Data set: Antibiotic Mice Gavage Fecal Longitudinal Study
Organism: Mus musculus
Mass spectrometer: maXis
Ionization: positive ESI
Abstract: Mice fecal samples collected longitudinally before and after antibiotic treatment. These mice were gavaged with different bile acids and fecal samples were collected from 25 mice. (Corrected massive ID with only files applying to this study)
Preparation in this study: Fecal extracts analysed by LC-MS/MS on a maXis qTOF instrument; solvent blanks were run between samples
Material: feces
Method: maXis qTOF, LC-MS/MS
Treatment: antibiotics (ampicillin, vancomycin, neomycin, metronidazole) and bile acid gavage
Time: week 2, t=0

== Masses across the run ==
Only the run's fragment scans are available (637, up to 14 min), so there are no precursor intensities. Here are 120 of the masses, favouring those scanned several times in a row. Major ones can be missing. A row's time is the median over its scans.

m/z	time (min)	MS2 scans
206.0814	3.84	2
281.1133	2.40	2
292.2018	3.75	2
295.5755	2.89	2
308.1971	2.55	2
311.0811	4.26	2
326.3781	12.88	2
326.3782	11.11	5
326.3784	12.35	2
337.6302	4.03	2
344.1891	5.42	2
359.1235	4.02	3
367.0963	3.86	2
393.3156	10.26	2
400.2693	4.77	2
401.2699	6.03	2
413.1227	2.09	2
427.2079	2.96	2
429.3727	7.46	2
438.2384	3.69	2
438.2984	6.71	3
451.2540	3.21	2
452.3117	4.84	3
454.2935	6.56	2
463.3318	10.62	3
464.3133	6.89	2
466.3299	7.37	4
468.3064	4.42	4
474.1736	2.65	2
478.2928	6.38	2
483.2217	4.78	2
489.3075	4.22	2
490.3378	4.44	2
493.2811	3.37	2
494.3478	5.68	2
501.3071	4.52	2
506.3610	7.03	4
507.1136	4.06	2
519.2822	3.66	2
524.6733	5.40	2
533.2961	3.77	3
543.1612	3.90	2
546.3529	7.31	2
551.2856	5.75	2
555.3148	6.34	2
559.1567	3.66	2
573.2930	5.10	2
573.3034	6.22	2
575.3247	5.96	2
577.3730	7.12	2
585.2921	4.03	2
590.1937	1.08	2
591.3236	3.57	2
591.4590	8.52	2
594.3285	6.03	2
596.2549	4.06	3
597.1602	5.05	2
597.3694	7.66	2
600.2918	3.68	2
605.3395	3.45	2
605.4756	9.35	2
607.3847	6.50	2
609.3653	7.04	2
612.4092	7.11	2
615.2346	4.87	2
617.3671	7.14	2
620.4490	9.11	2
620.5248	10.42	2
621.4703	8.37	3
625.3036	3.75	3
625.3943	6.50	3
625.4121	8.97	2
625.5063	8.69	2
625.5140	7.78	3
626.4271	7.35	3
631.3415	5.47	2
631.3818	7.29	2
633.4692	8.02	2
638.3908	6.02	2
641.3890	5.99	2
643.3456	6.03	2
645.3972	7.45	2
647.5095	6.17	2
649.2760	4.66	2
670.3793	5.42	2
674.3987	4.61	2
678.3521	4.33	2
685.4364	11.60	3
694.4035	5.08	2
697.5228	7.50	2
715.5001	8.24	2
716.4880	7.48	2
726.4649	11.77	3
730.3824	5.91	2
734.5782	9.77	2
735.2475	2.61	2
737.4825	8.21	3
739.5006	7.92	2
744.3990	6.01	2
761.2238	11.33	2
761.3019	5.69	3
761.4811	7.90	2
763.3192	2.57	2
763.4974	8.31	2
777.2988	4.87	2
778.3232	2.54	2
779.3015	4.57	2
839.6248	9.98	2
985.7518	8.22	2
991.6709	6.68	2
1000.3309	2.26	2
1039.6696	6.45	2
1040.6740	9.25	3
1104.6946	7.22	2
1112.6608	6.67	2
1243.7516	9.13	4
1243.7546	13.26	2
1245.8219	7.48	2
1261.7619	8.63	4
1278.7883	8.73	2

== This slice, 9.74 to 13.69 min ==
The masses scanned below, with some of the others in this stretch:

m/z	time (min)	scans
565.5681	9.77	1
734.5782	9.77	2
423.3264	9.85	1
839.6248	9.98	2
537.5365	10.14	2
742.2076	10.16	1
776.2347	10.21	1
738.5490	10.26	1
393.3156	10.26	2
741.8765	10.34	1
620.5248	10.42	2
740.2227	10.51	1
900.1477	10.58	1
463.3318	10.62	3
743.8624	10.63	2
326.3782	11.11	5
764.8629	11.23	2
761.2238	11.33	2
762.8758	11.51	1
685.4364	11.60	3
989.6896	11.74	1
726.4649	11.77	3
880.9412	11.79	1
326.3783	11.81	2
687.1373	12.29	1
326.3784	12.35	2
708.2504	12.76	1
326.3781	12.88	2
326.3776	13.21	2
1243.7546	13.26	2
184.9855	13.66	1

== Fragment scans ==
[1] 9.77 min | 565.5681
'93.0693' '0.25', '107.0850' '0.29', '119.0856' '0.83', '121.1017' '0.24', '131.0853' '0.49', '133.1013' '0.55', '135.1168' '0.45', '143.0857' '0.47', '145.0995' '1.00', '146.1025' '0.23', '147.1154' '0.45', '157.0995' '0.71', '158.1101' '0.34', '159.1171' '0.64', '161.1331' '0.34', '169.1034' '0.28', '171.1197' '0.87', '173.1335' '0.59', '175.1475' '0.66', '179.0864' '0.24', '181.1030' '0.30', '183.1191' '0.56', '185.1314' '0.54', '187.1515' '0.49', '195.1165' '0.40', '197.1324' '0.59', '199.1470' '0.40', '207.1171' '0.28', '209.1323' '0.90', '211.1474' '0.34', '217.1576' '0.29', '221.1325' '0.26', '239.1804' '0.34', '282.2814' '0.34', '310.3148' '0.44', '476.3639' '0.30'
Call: Best ion formula, uncertain: C36H73N2O2+. This scan alone may not settle the call.

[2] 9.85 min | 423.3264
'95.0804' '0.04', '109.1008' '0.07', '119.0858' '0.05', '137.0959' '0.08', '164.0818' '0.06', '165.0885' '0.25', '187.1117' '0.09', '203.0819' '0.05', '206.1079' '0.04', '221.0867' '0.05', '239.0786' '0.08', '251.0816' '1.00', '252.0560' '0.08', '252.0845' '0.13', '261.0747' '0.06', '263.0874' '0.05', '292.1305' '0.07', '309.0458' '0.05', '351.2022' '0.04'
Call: Ion formula C29H43O2+; adduct and structure open. This scan alone may not settle the call. Some main peaks are unassigned, so the spectrum may be mixed.

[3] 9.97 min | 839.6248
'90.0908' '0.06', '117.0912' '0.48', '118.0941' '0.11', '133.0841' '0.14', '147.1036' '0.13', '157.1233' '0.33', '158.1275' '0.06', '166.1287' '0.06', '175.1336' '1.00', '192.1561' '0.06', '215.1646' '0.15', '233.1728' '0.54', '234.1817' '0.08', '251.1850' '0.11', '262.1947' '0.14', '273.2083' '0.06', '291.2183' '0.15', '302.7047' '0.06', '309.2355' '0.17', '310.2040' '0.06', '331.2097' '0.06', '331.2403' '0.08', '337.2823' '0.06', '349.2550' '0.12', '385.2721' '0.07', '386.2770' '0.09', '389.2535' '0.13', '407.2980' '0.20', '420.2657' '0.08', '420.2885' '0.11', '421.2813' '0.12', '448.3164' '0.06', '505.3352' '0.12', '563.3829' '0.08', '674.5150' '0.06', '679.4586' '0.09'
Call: By mass alone: 157.1233 C9H17O2+, 90.0908 C4H12NO+. Formula: undetermined. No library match.

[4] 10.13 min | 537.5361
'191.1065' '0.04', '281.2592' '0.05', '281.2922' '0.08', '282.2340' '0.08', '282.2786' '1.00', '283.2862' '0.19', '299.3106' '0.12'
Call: [M+H]+ of C34H68N2O2; a weak lead is N-[2-(hexadecanoylamino)ethyl]hexadecanamide, CCCCCCCCCCCCCCCC(=O)NCCNC(=O)CCCCCCCCCCCCCCC or something close to it. Likely class: Fatty Acyls.
Assigned peaks:
281.2592 C17H33N2O+
282.2786 C18H36NO+

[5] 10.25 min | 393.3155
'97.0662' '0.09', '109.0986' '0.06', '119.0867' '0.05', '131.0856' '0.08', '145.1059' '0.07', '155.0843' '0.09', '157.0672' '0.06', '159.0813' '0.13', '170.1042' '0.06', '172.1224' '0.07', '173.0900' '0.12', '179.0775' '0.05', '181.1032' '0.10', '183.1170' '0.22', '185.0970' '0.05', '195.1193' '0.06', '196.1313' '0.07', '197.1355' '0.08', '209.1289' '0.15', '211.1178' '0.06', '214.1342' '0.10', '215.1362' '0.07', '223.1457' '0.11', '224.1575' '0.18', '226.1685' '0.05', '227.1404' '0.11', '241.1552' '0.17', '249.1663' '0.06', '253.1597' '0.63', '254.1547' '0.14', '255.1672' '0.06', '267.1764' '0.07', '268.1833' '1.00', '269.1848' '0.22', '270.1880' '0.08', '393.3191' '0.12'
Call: Best ion formula, uncertain: C28H41O+. This scan alone may not settle the call.
Chance of each structure for C28H40O [M+H]+:
Ergosta-4,6,8(14),22-tetraen-3-one, CC(C)C(C)C=CC(C)C1CCC2=C3C=CC4=CC(=O)CCC4(C)C3CCC21C (0.33)
not listed (0.67)
Assigned peaks:
131.0856 C10H11+
159.0813 C11H11O+
183.1170 C14H15+
185.0970 C13H13O+
214.1342 C15H18O+•
224.1575 C17H20+•
253.1597 C18H21O+
268.1833 C19H24O+•
393.3191 precursor

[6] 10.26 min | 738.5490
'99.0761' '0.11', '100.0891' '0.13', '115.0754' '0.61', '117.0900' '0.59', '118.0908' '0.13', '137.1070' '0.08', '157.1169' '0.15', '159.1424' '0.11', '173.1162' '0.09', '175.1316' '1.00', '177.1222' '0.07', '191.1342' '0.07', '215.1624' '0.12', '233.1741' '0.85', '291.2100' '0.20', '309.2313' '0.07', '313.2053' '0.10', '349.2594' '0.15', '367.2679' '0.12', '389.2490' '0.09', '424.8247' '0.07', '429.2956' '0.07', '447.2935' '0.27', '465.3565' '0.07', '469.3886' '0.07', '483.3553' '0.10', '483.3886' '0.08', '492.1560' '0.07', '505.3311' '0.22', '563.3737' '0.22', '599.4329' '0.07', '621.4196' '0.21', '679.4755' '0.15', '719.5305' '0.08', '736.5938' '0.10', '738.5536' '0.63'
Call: Best ion formula, uncertain: C40H77NNaO9+. Likely class: Sphingolipids. Another ion of the same compound would help confirm this.
Assigned peaks:
115.0754 C6H11O2+
233.1741 C12H25O4+
313.2053 C20H27NO2+•
349.2594 C18H37O6+
367.2679 C18H39O7+
483.3553 C24H51O9+
679.4755 C37H68NaO9+
738.5536 precursor

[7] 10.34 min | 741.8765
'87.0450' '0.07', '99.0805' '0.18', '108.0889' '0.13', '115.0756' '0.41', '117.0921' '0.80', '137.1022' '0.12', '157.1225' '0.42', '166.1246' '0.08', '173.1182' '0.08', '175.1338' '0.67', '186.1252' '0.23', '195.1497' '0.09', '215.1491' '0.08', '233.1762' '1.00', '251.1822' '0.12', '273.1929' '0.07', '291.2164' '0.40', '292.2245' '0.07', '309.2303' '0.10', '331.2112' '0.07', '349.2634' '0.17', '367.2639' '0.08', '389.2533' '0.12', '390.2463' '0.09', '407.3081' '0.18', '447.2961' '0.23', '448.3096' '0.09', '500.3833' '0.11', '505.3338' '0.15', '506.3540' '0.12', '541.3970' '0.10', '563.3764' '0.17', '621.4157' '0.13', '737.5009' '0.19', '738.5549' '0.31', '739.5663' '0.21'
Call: By mass alone: 173.1182 C9H17O3+, 117.0921 C6H13O2+, 87.0450 C4H7O2+. Formula: undetermined. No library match.

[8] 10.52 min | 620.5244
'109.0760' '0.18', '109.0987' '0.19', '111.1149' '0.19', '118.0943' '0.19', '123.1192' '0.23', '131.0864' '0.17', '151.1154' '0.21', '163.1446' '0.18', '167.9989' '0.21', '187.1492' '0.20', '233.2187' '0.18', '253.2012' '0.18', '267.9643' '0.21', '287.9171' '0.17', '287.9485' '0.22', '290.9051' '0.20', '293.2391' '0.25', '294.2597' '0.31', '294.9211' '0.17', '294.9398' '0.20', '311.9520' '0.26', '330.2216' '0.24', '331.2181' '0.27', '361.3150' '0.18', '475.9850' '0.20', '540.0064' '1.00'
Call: By mass alone: 131.0864 C10H11+, 109.0760 C6H9N2+. Formula: undetermined. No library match.

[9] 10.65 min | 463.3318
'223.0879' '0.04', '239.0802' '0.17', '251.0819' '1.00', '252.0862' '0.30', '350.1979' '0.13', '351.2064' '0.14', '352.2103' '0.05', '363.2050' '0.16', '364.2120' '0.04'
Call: [M+H]+ of C30H42N2O2; a weak lead is 1,4-bis(octylamino)anthracene-9,10-dione, CCCCCCCCNc1ccc(NCCCCCCCC)c2c1C(=O)c1ccccc1C2=O or something close to it. Likely class: Anthracenes.
Assigned peaks:
223.0879 C14H11N2O+
239.0802 C14H11N2O2+
251.0819 C15H11N2O2+
350.1979 C22H26N2O2+•
351.2064 C22H27N2O2+
363.2050 C23H27N2O2+

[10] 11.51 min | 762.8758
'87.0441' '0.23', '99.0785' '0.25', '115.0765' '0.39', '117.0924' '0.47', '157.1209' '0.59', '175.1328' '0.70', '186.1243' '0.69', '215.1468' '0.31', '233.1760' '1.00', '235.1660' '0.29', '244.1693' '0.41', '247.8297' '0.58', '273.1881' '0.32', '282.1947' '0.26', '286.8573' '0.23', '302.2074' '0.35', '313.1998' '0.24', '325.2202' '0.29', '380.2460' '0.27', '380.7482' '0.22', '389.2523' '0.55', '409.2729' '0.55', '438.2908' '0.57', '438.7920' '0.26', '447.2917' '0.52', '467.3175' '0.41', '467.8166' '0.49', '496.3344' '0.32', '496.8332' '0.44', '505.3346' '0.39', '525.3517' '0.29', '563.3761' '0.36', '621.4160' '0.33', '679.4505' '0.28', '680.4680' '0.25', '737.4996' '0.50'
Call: By mass alone: 115.0765 C6H11O2+, 87.0441 C4H7O2+. Formula: undetermined. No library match.

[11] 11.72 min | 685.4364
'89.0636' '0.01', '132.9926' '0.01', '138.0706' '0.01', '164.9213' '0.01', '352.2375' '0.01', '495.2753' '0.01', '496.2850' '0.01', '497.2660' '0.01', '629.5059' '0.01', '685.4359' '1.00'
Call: Best ion formula, uncertain: C42H63NaO4P+. Another ion of the same compound would help confirm this.

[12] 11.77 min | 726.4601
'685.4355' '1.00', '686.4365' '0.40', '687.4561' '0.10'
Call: Ranked ion formulas (unconfirmed): C35H68NO14+, score 0.14. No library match.

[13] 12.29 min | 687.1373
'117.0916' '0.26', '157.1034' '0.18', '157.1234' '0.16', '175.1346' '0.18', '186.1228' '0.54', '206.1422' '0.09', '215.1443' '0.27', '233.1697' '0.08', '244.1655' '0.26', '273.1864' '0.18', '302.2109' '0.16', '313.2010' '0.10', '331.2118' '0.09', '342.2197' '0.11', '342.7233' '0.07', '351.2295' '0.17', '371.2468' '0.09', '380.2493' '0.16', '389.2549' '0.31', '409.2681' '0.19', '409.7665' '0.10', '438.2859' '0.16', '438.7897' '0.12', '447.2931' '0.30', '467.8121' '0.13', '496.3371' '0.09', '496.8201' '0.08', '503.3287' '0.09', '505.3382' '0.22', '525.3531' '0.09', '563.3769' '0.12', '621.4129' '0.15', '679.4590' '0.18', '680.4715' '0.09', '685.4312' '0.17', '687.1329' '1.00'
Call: By mass alone: 157.1234 C9H17O2+, 117.0916 C6H13O2+. Formula: undetermined. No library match.

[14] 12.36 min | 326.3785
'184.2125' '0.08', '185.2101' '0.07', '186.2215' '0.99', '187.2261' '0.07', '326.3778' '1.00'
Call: Likely Didecyl-dimethylammonium, CCCCCCCCCC[N+](C)(C)CCCCCCCCCC or a close isomer (C22H48N, [M]+). Likely class: Organonitrogen compounds. This scan alone may not settle the call.
Chance of each structure for C22H48N [M]+:
Didecyl-dimethylammonium, CCCCCCCCCC[N+](C)(C)CCCCCCCCCC (0.35)
not listed (0.65)
Assigned peaks:
186.2215 C12H28N+
326.3778 precursor

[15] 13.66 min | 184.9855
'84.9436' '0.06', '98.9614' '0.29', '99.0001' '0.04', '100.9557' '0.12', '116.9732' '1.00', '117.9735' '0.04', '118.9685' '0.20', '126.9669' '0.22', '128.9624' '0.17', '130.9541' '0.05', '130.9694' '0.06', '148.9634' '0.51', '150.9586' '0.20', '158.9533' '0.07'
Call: Likely inorganic or metal-containing ion.

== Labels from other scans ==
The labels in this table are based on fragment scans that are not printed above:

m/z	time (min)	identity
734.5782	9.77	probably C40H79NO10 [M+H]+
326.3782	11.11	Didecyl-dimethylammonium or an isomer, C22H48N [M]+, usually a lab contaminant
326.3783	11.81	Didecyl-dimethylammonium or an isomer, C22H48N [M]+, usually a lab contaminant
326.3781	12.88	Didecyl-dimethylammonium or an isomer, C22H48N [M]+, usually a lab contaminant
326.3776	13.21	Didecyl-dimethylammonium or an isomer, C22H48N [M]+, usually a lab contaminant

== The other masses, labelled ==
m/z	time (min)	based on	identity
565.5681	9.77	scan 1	tentatively C36H73N2O2+
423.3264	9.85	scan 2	probably C29H43O2+ (the spectrum may be mixed)
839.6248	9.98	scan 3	unknown
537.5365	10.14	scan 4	tentatively N-[2-(hexadecanoylamino)ethyl]hexadecanamide or an isomer, C34H68N2O2 [M+H]+, usually a lab contaminant
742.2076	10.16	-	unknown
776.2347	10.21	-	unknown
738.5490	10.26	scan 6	tentatively C40H77NNaO9+
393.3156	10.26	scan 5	tentatively C28H41O+
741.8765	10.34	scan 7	unknown
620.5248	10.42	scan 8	unknown
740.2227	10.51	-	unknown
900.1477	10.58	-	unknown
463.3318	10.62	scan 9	tentatively 1,4-bis(octylamino)anthracene-9,10-dione or an isomer, C30H42N2O2 [M+H]+, usually a lab contaminant
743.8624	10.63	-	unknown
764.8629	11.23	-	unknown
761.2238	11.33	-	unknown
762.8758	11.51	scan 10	unknown
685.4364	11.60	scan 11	tentatively C42H63NaO4P+
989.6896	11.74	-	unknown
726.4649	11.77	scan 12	unknown
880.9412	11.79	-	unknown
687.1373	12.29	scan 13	unknown
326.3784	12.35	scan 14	likely Didecyl-dimethylammonium or an isomer, C22H48N [M]+, usually a lab contaminant
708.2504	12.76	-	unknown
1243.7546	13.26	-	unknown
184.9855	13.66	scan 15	probably an inorganic or metal-containing ion